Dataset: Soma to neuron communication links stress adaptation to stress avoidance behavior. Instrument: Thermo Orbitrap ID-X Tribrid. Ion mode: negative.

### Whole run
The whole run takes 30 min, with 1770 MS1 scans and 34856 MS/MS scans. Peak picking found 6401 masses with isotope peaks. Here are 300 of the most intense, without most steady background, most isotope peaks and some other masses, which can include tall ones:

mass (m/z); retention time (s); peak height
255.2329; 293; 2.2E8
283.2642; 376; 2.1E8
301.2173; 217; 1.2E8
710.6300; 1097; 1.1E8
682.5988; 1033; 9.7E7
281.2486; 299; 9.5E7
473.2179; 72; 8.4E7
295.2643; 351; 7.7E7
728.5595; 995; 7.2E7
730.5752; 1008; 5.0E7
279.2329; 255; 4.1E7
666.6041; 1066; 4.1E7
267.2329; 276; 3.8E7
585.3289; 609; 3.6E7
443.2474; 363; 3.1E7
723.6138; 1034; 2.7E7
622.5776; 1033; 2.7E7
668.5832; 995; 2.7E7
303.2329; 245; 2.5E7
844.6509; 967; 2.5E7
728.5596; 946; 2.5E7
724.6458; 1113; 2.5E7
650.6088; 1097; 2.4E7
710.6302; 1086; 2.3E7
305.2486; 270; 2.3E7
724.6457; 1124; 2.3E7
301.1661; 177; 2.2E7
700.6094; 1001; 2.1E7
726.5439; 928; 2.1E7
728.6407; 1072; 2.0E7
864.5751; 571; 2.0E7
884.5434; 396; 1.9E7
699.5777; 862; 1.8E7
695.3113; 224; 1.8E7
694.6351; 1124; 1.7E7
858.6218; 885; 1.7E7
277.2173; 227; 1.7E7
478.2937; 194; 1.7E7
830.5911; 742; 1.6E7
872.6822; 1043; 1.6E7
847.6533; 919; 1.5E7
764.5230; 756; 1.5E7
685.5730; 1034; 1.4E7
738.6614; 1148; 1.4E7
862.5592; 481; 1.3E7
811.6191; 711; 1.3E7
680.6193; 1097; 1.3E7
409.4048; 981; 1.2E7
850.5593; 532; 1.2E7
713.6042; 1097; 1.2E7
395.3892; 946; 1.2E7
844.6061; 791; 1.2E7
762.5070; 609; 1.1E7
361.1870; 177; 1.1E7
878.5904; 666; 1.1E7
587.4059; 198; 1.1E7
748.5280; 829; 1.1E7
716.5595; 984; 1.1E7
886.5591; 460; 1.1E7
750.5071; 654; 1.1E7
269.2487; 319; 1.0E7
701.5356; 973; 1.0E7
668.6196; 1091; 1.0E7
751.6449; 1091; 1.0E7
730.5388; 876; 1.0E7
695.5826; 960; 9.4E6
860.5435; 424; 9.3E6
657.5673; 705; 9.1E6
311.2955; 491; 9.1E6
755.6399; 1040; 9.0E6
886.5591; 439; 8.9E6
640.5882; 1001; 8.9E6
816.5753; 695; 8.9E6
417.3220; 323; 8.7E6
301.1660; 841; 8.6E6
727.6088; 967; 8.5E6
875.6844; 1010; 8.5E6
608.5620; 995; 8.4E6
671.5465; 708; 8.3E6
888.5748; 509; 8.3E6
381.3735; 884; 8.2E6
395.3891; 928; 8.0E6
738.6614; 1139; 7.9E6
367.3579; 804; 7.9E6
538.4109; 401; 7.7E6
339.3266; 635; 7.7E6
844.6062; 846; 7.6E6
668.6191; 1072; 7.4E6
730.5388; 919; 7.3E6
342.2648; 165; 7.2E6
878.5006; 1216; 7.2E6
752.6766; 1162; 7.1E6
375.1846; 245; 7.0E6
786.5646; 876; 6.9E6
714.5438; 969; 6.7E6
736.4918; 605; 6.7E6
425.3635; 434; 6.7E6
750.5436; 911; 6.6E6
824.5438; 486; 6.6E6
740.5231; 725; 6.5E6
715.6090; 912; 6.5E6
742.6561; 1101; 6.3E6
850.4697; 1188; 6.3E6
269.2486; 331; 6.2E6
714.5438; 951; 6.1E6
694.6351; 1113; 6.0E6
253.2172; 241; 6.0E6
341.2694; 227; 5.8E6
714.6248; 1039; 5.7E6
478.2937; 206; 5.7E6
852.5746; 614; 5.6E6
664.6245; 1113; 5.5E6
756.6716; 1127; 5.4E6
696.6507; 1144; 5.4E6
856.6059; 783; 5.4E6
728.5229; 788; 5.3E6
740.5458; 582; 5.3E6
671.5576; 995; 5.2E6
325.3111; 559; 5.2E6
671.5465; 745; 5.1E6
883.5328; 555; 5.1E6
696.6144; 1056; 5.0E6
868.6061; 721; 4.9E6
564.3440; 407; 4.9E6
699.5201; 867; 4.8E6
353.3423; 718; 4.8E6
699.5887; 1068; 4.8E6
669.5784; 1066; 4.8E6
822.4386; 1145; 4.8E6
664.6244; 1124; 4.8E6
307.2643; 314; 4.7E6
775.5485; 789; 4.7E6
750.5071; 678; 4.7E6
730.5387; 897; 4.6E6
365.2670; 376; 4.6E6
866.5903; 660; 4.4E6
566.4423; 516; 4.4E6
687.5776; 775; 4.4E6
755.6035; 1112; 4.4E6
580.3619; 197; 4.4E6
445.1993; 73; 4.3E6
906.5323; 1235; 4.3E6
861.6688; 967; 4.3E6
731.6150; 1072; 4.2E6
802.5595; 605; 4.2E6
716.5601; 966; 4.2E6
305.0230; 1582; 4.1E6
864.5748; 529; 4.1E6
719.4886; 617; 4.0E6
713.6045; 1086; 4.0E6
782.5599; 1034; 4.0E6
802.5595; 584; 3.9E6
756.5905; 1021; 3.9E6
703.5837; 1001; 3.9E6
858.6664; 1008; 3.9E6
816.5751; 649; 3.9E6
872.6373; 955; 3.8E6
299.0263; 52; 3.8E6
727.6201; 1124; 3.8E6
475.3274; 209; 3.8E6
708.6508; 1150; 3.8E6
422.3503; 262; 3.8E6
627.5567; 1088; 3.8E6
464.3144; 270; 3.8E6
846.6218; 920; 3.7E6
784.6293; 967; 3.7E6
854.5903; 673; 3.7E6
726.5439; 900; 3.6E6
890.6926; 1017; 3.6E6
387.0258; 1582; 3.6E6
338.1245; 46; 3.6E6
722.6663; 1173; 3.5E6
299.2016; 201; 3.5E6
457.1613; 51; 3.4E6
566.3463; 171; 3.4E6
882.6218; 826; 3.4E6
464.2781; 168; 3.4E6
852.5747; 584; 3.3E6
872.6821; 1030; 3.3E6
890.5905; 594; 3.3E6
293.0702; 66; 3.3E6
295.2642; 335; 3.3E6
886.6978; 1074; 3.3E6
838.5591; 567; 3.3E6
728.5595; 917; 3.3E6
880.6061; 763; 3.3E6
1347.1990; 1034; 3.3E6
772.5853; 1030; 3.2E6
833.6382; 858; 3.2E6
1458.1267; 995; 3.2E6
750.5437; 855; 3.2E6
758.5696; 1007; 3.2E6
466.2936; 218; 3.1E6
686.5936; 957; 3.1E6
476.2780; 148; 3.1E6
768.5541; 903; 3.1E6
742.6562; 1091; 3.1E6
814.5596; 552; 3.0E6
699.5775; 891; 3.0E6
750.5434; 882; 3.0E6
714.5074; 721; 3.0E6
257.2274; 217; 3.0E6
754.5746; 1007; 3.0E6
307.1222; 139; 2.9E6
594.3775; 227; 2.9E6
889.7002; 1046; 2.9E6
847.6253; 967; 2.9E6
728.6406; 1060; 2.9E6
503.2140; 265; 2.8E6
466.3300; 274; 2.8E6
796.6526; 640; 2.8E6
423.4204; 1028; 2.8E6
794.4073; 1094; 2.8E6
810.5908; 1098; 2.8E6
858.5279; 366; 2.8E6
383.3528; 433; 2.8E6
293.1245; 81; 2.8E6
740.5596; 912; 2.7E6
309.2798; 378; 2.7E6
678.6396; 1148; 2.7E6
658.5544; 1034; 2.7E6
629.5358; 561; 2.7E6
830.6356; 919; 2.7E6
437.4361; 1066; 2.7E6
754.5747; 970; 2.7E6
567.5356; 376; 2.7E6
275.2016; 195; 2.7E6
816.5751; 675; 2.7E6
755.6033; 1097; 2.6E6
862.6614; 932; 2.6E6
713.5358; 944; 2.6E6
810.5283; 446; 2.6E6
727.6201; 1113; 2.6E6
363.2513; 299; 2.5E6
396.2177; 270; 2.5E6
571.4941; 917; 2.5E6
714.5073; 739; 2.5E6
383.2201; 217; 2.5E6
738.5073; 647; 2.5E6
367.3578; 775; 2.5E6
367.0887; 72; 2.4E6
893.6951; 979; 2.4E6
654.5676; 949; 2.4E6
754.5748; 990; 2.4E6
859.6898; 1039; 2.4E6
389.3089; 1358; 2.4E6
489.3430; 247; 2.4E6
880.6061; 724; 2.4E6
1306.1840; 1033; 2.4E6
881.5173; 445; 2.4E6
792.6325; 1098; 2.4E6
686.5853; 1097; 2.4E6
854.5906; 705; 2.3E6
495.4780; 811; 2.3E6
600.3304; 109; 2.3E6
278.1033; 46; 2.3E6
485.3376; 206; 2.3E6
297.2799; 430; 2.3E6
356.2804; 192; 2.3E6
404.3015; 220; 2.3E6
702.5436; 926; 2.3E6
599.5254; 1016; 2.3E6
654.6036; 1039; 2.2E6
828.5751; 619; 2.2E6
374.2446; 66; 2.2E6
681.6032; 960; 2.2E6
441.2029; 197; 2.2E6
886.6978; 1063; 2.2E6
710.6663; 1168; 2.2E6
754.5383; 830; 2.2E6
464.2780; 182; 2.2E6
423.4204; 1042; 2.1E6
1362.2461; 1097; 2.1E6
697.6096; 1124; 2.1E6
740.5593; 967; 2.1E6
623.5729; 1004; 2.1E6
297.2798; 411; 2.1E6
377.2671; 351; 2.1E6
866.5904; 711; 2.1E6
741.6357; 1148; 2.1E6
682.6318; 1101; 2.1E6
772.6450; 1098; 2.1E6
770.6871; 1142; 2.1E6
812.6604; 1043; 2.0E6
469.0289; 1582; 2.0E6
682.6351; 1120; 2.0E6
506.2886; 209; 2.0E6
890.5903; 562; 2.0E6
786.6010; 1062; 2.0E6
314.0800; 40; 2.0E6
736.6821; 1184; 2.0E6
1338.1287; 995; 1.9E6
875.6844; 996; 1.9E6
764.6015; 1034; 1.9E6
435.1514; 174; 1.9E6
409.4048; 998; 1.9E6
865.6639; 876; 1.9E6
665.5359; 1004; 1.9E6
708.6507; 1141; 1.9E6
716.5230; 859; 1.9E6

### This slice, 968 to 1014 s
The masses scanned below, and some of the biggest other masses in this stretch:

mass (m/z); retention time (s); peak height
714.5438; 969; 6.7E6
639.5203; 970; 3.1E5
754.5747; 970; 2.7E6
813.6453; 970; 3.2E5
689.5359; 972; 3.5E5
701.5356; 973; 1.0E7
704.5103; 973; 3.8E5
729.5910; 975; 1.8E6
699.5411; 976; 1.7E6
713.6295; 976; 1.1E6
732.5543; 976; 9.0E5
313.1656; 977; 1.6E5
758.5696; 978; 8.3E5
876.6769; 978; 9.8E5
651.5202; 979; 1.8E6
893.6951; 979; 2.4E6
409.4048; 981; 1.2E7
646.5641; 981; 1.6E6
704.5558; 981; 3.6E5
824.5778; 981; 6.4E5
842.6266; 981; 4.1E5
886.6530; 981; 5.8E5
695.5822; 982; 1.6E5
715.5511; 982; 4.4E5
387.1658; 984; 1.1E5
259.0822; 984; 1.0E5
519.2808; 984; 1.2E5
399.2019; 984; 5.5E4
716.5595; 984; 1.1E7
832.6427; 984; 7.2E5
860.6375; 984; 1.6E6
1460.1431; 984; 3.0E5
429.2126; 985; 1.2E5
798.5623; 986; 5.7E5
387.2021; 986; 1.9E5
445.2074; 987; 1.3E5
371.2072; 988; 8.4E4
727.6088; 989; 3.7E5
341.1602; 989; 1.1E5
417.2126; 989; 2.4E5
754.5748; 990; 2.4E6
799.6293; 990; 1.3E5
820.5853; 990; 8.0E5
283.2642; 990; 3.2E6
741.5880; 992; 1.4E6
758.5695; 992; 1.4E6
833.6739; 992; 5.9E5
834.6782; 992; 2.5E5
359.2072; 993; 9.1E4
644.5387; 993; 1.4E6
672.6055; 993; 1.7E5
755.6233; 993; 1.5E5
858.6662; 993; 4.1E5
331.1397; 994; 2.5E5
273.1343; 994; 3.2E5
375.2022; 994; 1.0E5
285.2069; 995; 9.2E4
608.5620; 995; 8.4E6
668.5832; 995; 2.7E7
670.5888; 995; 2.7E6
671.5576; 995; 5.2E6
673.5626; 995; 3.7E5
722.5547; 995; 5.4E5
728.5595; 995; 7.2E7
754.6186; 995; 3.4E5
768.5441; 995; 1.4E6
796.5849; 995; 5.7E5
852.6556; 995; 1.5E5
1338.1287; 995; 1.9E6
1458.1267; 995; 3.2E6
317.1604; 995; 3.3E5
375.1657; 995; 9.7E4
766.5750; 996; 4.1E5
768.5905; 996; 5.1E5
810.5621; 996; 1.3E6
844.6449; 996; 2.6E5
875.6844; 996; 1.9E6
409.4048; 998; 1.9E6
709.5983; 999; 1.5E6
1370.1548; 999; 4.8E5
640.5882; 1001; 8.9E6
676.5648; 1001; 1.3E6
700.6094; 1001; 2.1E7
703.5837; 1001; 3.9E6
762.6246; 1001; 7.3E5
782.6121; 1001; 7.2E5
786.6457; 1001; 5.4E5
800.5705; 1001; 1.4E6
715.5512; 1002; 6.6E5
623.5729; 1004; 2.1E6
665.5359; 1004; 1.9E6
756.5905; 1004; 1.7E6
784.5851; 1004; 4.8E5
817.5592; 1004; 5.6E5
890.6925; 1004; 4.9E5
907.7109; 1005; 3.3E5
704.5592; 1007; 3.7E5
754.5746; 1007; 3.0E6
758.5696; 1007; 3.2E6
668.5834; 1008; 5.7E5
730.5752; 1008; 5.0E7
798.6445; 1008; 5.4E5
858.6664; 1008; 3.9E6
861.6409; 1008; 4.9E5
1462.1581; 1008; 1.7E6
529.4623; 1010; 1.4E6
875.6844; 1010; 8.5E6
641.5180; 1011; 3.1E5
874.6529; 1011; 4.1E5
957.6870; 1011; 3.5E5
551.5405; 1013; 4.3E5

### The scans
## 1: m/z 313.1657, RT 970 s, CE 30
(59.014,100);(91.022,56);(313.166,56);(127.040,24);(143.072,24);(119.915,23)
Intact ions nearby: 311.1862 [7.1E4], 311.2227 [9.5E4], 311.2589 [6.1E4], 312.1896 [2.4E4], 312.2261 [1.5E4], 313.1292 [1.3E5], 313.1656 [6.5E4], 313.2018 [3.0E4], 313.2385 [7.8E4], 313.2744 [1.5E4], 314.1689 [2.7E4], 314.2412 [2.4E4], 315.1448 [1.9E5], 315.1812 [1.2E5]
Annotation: No confident formula. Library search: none. The spectrum may be mixed.

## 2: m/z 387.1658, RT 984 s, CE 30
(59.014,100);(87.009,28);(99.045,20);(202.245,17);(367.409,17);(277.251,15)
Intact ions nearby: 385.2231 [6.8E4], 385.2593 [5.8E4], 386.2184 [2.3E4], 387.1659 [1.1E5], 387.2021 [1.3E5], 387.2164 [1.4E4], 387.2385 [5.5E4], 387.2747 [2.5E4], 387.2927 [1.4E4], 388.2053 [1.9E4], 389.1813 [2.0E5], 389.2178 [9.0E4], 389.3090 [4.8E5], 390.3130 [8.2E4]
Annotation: Ion formula C18H27O9-; adduct and structure open.
Assigned peaks: m/z 59.014 C2H3O2- | m/z 87.009 C3H3O3- | m/z 99.045 C5H7O2-

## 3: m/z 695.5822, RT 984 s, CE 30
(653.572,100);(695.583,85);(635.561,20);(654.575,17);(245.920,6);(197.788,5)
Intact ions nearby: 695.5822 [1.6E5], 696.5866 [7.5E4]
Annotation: Ion formula C42H79O7-; adduct and structure open.
Assigned peaks: m/z 635.561 C40H75O5- | m/z 653.572 C40H77O6- | m/z 695.583 C42H79O7- precursor

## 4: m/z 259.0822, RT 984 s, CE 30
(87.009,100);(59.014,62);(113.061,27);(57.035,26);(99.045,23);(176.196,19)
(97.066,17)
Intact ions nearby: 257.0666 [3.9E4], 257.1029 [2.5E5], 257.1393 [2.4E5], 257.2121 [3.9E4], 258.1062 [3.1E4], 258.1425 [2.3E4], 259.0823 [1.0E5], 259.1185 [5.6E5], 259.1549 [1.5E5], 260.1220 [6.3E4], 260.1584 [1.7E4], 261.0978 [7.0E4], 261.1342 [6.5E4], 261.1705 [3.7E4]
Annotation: Ion formula C11H15O7-; adduct and structure open.
Assigned peaks: m/z 57.035 C3H5O- | m/z 59.014 C2H3O2- | m/z 87.009 C3H3O3- | m/z 97.066 C6H9O- | m/z 99.045 C5H7O2- | m/z 113.061 C6H9O2-

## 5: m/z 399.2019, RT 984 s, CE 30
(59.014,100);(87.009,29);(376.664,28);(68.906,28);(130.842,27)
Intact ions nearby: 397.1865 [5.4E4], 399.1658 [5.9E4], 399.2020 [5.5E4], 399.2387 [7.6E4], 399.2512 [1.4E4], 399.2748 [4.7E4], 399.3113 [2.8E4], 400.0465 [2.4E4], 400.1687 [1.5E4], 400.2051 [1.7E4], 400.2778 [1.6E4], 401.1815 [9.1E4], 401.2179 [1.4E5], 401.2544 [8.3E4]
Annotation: Ion formula C20H31O8-; adduct and structure open.
Assigned peaks: m/z 59.014 C2H3O2- | m/z 87.009 C3H3O3-

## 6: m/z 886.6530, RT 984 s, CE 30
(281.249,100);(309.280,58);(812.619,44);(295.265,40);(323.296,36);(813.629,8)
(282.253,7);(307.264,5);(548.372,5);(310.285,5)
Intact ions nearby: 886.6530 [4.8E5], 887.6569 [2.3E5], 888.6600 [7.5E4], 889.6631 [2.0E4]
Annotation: [M+CH3COO]- of PC 39:2, C47H90NO8P (rule-based lipid annotation).
Assigned peaks: m/z 281.249 C18H33O2- | m/z 295.265 C19H35O2- | m/z 307.264 C20H35O2- | m/z 309.280 C20H37O2- | m/z 323.296 C21H39O2- | m/z 548.372 C28H55NO7P- | m/z 812.619 C46H87NO8P-

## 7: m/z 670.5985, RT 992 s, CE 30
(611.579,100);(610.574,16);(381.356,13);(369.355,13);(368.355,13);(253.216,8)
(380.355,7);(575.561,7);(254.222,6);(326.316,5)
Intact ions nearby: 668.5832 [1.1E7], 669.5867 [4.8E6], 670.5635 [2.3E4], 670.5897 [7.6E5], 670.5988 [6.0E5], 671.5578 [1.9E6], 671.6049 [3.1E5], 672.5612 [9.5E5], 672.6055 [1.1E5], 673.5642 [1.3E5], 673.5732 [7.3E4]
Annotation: Ion formula C40H80NO6-; adduct and structure open. A better scan would help confirm this. Much of the strong signal is not assigned to this ion. The spectrum may be mixed.

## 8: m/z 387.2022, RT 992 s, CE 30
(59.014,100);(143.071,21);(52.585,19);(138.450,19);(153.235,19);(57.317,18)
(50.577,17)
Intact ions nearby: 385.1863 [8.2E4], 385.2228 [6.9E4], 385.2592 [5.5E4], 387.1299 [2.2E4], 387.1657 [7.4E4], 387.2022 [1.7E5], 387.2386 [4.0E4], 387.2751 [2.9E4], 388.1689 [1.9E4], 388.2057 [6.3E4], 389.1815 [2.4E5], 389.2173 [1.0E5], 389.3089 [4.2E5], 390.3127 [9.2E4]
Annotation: Tentative composition C19H31O8-.
Assigned peaks: m/z 59.014 C2H3O2- | m/z 143.071 C7H11O3-

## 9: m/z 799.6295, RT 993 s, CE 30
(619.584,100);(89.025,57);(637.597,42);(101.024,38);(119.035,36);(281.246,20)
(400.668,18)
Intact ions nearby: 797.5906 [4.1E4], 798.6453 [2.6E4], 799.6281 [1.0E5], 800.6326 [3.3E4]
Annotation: No confident formula. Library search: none.

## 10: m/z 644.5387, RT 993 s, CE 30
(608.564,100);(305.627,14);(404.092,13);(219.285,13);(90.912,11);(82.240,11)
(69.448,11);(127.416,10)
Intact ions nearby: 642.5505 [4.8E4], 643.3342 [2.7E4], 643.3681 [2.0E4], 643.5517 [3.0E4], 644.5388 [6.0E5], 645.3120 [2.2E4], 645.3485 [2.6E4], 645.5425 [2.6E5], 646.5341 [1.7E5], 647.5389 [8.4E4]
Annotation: Probably Cer 38:1;O3, C38H75NO4, as [M+Cl]-. Another ion of the same compound would help confirm this.
Assigned peaks: m/z 608.564 C38H74NO4-

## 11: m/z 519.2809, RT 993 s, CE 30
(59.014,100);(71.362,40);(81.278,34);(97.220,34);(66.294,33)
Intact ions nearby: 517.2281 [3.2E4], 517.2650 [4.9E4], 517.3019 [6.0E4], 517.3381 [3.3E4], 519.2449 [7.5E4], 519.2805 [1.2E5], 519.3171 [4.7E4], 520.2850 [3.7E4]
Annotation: Tentative composition C25H43O11-. A better scan would help confirm this. Much of the strong signal is not assigned to this ion. The spectrum may be mixed.

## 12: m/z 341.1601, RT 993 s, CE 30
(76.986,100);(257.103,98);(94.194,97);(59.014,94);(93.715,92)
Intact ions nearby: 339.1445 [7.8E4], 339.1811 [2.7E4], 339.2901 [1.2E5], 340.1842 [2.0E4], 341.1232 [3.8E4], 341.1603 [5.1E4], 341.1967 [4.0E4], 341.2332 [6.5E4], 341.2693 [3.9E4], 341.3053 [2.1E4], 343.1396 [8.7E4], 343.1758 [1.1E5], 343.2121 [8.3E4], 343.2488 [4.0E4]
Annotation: Ion formula C17H25O7-; adduct and structure open. A better scan would help confirm this. Much of the strong signal is not assigned to this ion. The spectrum may be mixed.

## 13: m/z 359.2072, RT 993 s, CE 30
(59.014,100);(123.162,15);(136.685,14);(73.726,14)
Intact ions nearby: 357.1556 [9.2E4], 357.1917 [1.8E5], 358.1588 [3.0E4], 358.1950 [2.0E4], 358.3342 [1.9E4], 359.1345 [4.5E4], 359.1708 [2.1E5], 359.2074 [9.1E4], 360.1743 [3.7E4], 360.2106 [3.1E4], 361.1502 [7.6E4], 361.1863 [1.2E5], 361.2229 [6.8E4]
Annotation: Ion formula C18H31O7-; adduct and structure open. A better scan would help confirm this. The spectrum may be mixed.
Assigned peaks: m/z 59.014 C2H3O2-

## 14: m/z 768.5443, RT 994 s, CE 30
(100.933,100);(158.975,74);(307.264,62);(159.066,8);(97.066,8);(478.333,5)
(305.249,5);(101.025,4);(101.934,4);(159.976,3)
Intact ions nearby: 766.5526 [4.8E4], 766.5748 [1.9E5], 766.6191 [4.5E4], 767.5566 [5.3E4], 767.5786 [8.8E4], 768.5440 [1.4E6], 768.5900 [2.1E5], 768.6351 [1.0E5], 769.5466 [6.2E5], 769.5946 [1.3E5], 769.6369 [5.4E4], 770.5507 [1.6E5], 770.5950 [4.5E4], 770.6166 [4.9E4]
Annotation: No confident formula. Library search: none.

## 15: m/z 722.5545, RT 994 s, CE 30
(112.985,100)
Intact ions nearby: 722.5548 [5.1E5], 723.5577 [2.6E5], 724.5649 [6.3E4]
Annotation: Comes out with scan 10, and the two masses fit one molecule, C38H75NO4, as [M+Cl]- there and [M+CF3COO]- here. Probably Cer 38:1;O3, C38H75NO4, as [M+CF3COO]-. Another ion of the same compound would help confirm this.
Assigned peaks: m/z 112.985 C2F3O2-

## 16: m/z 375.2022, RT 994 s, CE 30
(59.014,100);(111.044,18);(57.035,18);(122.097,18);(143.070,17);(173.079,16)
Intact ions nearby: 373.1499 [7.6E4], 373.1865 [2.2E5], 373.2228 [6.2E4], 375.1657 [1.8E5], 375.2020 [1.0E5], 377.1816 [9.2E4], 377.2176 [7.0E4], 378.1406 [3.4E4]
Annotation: Tentative composition C18H31O8-. The spectrum may be mixed.
Assigned peaks: m/z 57.035 C3H5O- | m/z 59.014 C2H3O2- | m/z 111.044 C6H7O2-

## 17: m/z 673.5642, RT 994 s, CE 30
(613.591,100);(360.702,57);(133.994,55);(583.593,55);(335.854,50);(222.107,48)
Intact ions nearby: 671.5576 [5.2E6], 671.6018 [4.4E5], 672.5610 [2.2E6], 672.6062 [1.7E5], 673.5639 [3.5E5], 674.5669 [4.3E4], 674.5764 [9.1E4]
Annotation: Reads as inorganic or metal-containing ion.

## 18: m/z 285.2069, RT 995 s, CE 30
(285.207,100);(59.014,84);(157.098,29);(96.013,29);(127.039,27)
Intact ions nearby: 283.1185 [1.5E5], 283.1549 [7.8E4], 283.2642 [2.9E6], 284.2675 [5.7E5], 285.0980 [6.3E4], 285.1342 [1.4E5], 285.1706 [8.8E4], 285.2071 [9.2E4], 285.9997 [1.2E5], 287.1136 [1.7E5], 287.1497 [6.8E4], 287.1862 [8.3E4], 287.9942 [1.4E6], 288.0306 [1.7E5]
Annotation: Ion formula C16H29O4-; adduct and structure open.
Assigned peaks: m/z 59.014 C2H3O2- | m/z 127.039 C6H7O3- | m/z 285.207 C16H29O4- precursor

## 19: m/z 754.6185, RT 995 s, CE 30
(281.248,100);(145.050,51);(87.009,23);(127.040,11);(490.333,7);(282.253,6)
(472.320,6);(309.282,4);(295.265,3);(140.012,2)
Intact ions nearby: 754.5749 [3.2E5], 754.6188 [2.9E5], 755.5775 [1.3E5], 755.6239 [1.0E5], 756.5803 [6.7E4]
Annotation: No confident formula. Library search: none. The spectrum may be mixed.

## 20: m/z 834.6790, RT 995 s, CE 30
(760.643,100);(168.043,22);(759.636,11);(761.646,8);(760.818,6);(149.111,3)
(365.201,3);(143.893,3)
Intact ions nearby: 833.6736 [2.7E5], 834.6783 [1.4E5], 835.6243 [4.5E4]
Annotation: Tentative composition C46H94N2O8P-. The selected precursor is its M+1 isotope peak.

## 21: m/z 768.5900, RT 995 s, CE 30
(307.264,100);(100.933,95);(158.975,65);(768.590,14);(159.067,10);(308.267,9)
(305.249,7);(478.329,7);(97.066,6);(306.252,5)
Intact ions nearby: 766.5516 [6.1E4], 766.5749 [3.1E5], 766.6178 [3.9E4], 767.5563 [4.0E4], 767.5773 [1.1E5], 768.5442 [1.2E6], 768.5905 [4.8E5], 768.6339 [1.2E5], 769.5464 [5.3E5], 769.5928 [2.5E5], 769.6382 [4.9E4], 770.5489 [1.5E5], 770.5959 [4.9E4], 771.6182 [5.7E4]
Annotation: C44H83NO7P-; most likely C44H84NO7P as [M-H]-. No structure assigned. Much of the strong signal is not assigned to this ion. The spectrum may be mixed.

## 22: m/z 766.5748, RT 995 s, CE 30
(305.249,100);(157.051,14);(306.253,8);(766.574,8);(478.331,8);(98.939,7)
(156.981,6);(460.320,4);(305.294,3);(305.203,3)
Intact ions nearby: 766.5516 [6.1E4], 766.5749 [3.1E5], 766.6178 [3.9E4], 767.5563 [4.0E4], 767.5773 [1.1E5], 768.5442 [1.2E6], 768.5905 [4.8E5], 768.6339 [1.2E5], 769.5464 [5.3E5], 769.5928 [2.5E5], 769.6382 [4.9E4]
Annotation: C44H81NO7P-; most likely C44H82NO7P as [M-H]-. No structure assigned. Class: Glycerophospholipids.
Assigned peaks: m/z 157.051 C7H9O4- | m/z 305.249 C20H33O2- | m/z 460.320 C24H47NO5P- | m/z 478.331 C24H49NO6P- | m/z 766.574 C44H81NO7P- precursor

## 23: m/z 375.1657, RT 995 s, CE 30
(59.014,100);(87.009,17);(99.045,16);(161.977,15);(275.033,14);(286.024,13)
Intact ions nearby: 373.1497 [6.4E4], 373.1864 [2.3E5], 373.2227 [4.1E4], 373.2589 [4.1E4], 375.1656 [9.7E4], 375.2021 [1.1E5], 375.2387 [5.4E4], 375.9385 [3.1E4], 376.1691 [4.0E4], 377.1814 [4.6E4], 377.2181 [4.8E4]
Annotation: Tentative composition C17H27O9-. The spectrum may be mixed.
Assigned peaks: m/z 59.014 C2H3O2- | m/z 87.009 C3H3O3- | m/z 99.045 C5H7O2-

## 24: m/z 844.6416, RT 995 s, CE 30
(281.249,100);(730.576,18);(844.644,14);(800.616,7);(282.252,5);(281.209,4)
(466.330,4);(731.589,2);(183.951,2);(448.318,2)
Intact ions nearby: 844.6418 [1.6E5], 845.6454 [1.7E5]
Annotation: Tentative composition C47H91NO9P-.
Assigned peaks: m/z 281.249 C18H33O2- | m/z 730.576 C41H81NO7P- | m/z 800.616 C45H87NO8P- | m/z 844.644 C47H91NO9P- precursor

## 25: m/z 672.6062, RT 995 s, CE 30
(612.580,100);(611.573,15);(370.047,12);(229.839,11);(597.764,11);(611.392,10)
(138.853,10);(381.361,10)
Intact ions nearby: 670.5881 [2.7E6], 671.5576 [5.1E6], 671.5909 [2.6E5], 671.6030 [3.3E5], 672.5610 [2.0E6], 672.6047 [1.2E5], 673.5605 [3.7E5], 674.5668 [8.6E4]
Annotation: Reads as inorganic or metal-containing ion. The spectrum may be mixed.

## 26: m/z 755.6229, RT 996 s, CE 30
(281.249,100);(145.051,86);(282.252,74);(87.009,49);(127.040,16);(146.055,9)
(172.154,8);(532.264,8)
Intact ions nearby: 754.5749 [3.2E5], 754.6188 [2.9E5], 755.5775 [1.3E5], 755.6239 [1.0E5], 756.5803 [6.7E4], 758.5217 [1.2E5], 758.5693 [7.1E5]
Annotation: No confident formula. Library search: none. The spectrum may be mixed.

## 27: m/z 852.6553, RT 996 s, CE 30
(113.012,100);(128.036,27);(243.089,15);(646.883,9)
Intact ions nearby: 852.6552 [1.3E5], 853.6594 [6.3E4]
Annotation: A weak lead: HexCer 41:0;O4, C47H93NO10, [M+Na-2H]-. Another ion of the same compound would help confirm this.
Assigned peaks: m/z 113.012 C4H3NO3-• | m/z 128.036 C5H6NO3-

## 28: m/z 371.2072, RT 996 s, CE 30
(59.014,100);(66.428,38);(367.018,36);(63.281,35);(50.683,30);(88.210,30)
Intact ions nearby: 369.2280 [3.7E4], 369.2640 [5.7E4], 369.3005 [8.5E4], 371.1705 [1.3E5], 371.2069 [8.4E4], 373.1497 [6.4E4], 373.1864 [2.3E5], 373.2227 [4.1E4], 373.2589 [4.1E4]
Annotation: Ion formula C19H31O7-; adduct and structure open. A better scan would help confirm this. Much of the strong signal is not assigned to this ion. The spectrum may be mixed.

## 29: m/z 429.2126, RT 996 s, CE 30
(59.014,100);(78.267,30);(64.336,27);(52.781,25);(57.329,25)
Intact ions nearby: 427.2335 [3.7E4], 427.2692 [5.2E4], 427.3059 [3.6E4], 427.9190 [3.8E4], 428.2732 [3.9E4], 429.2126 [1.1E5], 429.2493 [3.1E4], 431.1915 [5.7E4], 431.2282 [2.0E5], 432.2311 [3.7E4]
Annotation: Tentative composition C21H33O9-. A better scan would help confirm this. Much of the strong signal is not assigned to this ion.

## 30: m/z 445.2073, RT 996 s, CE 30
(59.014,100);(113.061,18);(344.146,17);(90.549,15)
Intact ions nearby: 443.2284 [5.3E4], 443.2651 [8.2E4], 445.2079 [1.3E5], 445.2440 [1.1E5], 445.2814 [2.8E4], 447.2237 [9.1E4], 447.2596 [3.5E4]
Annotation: Tentative composition C21H33O10-. The spectrum may be mixed.
Assigned peaks: m/z 59.014 C2H3O2- | m/z 113.061 C6H9O2-

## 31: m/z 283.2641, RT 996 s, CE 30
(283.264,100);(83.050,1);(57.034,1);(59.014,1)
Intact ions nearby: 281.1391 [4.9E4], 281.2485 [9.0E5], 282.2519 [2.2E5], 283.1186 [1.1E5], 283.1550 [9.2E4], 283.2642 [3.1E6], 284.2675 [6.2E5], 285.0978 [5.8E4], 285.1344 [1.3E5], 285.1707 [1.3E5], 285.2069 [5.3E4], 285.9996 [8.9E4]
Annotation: Ion formula C18H35O2-; adduct and structure open. Possibly formed in the source.
Assigned peaks: m/z 57.034 C3H5O- | m/z 59.014 C2H3O2- | m/z 83.050 C5H7O- | m/z 283.264 C18H35O2- precursor

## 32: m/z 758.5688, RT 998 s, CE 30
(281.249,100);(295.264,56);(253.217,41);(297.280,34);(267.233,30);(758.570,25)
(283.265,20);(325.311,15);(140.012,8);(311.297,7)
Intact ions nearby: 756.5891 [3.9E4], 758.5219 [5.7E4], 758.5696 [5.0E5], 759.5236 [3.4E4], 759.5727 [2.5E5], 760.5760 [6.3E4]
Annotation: phosphatidylethanolamine; PE 37:1; C42H82NO8P; [M-H]-.
Assigned peaks: m/z 140.012 C2H7NO4P- | m/z 253.217 C16H29O2- | m/z 267.233 C17H31O2- | m/z 281.249 C18H33O2- | m/z 283.265 C18H35O2- | m/z 295.264 C19H35O2- | m/z 297.280 C19H37O2- | m/z 325.311 C21H41O2- | m/z 758.570 C42H81NO8P- precursor

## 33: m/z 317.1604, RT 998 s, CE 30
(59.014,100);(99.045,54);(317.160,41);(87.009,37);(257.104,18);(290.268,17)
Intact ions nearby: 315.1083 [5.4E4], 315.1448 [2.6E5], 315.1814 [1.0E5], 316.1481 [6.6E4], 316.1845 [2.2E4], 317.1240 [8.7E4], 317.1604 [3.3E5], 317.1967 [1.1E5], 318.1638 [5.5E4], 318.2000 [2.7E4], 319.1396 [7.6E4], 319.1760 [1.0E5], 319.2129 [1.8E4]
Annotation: Ion formula C15H25O7-; adduct and structure open.
Assigned peaks: m/z 59.014 C2H3O2- | m/z 87.009 C3H3O3- | m/z 99.045 C5H7O2- | m/z 257.104 C12H17O6- | m/z 317.160 C15H25O7- precursor

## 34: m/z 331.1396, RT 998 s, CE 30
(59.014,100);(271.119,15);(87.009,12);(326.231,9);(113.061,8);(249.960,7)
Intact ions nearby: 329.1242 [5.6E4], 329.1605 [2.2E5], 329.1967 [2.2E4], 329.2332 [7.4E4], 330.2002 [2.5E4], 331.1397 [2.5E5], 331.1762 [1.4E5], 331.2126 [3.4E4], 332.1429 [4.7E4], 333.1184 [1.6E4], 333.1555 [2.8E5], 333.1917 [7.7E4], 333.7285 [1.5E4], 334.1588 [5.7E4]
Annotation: Ion formula C15H23O8-; adduct and structure open.
Assigned peaks: m/z 59.014 C2H3O2- | m/z 87.009 C3H3O3- | m/z 113.061 C6H9O2- | m/z 271.119 C13H19O6-

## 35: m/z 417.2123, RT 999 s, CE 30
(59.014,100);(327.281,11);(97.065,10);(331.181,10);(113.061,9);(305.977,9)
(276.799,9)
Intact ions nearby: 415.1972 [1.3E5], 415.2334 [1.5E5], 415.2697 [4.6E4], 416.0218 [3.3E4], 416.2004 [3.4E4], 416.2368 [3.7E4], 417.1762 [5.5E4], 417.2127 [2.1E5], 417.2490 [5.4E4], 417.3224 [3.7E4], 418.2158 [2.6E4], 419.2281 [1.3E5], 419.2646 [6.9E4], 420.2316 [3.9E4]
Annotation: Ion formula C20H33O9-; adduct and structure open.
Assigned peaks: m/z 59.014 C2H3O2- | m/z 97.065 C6H9O- | m/z 113.061 C6H9O2-

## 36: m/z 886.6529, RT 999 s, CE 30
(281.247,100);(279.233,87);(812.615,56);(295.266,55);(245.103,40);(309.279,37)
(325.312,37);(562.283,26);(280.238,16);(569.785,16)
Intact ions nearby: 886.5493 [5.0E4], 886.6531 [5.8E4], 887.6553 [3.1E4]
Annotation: The fragments point to phosphatidylcholine: PC 18:2_21:0, C47H90NO8P, [M+CH3COO]-. Chain lengths come from the fragments; sn-positions and double-bond positions are open.
Assigned peaks: m/z 245.103 C11H17O6- | m/z 279.233 C18H31O2- | m/z 309.279 C20H37O2- | m/z 325.312 C21H41O2-

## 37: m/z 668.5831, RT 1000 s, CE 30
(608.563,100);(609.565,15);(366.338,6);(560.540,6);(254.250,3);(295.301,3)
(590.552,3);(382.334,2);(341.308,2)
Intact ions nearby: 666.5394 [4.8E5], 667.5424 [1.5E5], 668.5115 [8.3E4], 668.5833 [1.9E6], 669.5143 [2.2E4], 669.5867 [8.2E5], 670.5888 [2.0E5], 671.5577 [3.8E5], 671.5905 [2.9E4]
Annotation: Ion formula C40H78NO6-; adduct and structure open.
Assigned peaks: m/z 366.338 C23H44NO2- | m/z 560.540 C37H70NO2- | m/z 608.563 C38H74NO4-

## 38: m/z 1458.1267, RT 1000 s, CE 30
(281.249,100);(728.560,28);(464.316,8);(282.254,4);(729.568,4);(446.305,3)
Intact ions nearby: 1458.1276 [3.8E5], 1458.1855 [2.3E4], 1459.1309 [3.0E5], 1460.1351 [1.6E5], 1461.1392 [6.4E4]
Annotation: Ion formula C82H159N2O14P2-; adduct and structure open. Another ion of the same compound would help confirm this.
Assigned peaks: m/z 281.249 C18H33O2- | m/z 464.316 C23H47NO6P-

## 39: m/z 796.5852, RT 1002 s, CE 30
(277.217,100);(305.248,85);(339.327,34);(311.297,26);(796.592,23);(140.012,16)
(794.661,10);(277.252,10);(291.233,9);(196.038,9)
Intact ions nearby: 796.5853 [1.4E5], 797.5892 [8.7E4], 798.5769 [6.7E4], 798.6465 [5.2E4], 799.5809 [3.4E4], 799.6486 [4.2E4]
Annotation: Fragments are those of a phosphatidylethanolamine. Mass fits PE 40:3, C45H84NO8P, as [M-H]-.
Assigned peaks: m/z 140.012 C2H7NO4P- | m/z 196.038 C5H11NO5P- | m/z 277.217 C18H29O2- | m/z 291.233 C19H31O2- | m/z 305.248 C20H33O2- | m/z 339.327 C22H43O2- | m/z 796.592 C45H83NO8P- precursor

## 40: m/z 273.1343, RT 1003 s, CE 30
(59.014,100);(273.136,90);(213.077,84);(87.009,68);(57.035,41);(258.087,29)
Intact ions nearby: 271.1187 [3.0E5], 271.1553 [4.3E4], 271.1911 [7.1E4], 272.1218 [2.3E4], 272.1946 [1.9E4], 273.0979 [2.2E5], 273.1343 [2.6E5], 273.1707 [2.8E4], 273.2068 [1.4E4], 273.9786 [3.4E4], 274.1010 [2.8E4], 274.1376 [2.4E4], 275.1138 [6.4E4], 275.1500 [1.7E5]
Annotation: Ion formula C13H21O6-; adduct and structure open.
Assigned peaks: m/z 57.035 C3H5O- | m/z 59.014 C2H3O2- | m/z 87.009 C3H3O3- | m/z 213.077 C10H13O5- | m/z 273.136 C13H21O6- precursor

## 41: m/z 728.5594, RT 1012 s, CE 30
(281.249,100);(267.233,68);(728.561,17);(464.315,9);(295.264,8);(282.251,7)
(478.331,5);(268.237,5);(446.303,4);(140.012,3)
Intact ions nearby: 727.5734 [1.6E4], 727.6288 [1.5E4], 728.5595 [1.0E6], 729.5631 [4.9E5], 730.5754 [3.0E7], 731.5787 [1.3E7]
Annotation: C41H80NO7P, [M-H]-: PE O-36:2 or an isomer (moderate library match). Compound class: ether phosphatidylethanolamine.
Assigned peaks: m/z 140.012 C2H7NO4P- | m/z 281.249 C18H33O2- | m/z 446.303 C23H45NO5P- | m/z 464.315 C23H47NO6P- | m/z 728.561 C41H79NO7P- precursor

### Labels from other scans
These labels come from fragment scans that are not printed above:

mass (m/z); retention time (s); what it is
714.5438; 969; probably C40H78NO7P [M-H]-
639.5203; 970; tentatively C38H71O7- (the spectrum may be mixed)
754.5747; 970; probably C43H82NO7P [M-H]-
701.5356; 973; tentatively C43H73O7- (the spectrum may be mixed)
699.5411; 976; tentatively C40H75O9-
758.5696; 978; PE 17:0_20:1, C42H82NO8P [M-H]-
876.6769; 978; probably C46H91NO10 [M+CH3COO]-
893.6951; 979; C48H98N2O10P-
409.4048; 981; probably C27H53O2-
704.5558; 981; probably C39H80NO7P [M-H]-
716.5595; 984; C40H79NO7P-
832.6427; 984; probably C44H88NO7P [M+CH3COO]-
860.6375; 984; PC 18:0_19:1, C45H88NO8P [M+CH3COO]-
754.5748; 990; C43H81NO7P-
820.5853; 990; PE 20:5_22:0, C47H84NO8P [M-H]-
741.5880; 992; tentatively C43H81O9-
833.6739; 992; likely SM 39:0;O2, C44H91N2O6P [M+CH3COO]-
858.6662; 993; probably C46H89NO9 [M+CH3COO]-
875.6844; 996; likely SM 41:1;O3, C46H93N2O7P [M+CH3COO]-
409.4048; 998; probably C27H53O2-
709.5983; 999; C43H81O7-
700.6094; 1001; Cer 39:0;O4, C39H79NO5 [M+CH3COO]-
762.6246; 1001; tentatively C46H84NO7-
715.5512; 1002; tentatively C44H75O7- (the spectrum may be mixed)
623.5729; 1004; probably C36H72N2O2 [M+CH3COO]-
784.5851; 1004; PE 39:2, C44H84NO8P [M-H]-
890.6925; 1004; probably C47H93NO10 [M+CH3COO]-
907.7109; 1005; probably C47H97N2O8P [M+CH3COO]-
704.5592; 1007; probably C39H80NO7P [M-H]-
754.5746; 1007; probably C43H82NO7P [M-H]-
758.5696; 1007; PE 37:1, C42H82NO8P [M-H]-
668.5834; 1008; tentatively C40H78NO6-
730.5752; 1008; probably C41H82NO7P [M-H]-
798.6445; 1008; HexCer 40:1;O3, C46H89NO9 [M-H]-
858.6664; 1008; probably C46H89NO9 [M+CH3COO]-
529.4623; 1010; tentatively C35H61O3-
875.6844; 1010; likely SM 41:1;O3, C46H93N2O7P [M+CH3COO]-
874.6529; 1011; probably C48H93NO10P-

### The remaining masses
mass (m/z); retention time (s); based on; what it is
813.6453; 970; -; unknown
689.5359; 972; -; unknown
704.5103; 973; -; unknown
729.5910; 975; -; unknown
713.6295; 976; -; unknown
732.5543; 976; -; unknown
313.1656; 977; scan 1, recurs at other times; unknown (perhaps background, or a peak's tail)
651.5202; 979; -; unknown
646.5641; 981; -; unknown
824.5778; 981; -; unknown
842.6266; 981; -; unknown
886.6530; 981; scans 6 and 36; PC 39:2, C47H90NO8P [M+CH3COO]-
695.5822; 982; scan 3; C42H79O7-
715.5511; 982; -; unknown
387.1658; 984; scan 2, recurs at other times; C18H27O9- (perhaps background, or a peak's tail)
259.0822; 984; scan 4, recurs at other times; C11H15O7- (perhaps background, or a peak's tail)
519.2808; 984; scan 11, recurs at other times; tentatively C25H43O11- (the spectrum may be mixed) (perhaps background, or a peak's tail)
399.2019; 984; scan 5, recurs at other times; C20H31O8- (perhaps background, or a peak's tail)
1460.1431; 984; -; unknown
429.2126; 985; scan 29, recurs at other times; tentatively C21H33O9- (the spectrum may be mixed) (perhaps background, or a peak's tail)
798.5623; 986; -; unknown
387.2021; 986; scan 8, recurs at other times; tentatively C19H31O8- (perhaps background, or a peak's tail)
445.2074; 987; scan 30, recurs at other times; tentatively C21H33O10- (the spectrum may be mixed) (perhaps background, or a peak's tail)
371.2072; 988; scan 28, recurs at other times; probably C19H31O7- (the spectrum may be mixed) (perhaps background, or a peak's tail)
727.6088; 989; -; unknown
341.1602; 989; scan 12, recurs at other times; probably C17H25O7- (the spectrum may be mixed) (perhaps background, or a peak's tail)
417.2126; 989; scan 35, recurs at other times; C20H33O9- (perhaps background, or a peak's tail)
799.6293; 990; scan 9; unknown
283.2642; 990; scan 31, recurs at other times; C18H35O2- (perhaps background, or a peak's tail)
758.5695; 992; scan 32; PE 37:1, C42H82NO8P [M-H]-
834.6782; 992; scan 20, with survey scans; probably an isotope peak of 833.6739
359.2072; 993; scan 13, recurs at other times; probably C18H31O7- (the spectrum may be mixed) (perhaps background, or a peak's tail)
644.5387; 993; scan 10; likely Cer 38:1;O3, C38H75NO4 [M+Cl]-
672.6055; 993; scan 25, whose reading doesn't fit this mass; unknown
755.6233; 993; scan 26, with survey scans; probably an isotope peak of 754.6186
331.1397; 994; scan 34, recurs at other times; C15H23O8- (perhaps background, or a peak's tail)
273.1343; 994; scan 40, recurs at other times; C13H21O6- (perhaps background, or a peak's tail)
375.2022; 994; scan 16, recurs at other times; tentatively C18H31O8- (the spectrum may be mixed) (perhaps background, or a peak's tail)
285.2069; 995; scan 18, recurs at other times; C16H29O4- (perhaps background, or a peak's tail)
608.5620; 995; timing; probably [M-H]- of the molecule that gives 644.5387 (likely Cer 38:1;O3)
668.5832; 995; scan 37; C40H78NO6-
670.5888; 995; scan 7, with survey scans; probably an isotope peak of 668.5832, and not the ion that its scan alone suggests
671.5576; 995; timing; probably [M+NO3]- of the molecule that gives 644.5387 (likely Cer 38:1;O3)
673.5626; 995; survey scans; probably an isotope peak of 671.5576
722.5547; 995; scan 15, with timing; probably [M+CF3COO]- of the molecule that gives 644.5387 (likely Cer 38:1;O3)
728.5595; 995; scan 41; tentatively PE O-36:2 or an isomer, C41H80NO7P [M-H]-
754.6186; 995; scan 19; unknown
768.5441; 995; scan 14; unknown
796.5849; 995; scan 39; PE 40:3, C45H84NO8P [M-H]-
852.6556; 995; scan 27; tentatively HexCer 41:0;O4, C47H93NO10 [M+Na-2H]-
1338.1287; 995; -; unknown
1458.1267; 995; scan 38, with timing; probably [2M-H]- of the molecule that gives 728.5595 (tentatively PE O-36:2 or an isomer)
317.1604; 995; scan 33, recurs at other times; C15H25O7- (perhaps background, or a peak's tail)
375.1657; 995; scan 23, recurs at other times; tentatively C17H27O9- (the spectrum may be mixed) (perhaps background, or a peak's tail)
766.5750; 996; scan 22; probably C44H82NO7P [M-H]-
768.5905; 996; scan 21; probably C44H84NO7P [M-H]- (the spectrum may be mixed)
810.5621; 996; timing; probably [M-H+CH3COONa]- of the molecule that gives 728.5595 (tentatively PE O-36:2 or an isomer)
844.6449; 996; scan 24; tentatively C47H91NO9P-
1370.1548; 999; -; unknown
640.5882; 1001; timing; probably [M-H]- of the molecule that gives 700.6094 (Cer 39:0;O4)
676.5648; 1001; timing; probably [M+Cl]- of the molecule that gives 700.6094 (Cer 39:0;O4)
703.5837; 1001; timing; probably [M+NO3]- of the molecule that gives 700.6094 (Cer 39:0;O4)
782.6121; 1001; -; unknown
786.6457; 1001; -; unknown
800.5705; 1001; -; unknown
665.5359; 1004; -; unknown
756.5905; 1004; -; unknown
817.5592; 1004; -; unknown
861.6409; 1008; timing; probably [M+NO3]- of the molecule that gives 798.6445 (HexCer 40:1;O3)
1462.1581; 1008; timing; probably [2M-H]- of the molecule that gives 730.5752 (C41H82NO7P)
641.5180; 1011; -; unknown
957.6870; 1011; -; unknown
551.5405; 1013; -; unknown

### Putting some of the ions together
- At 993 s, 4 masses probably come from one molecule, likely Cer 38:1;O3 (C38H75NO4): 644.5387 [M+Cl]-, 608.5620 [M-H]-, 671.5576 [M+NO3]- and 722.5547 [M+CF3COO]-.
- At 995 s, 3 masses probably come from one molecule, tentatively PE O-36:2 or an isomer (C41H80NO7P): 728.5595 [M-H]-, 810.5621 [M-H+CH3COONa]- and 1458.1267 [2M-H]-.
- At 1001 s, 4 masses probably come from one molecule, Cer 39:0;O4 (C39H79NO5): 700.6094 [M+CH3COO]-, 640.5882 [M-H]-, 676.5648 [M+Cl]- and 703.5837 [M+NO3]-.
- At 1008 s, 2 masses probably come from one molecule, HexCer 40:1;O3 (C46H89NO9): 798.6445 [M-H]- and 861.6409 [M+NO3]-.
- At 1008 s, 2 masses probably come from one molecule, C41H82NO7P: 730.5752 [M-H]- and 1462.1581 [2M-H]-.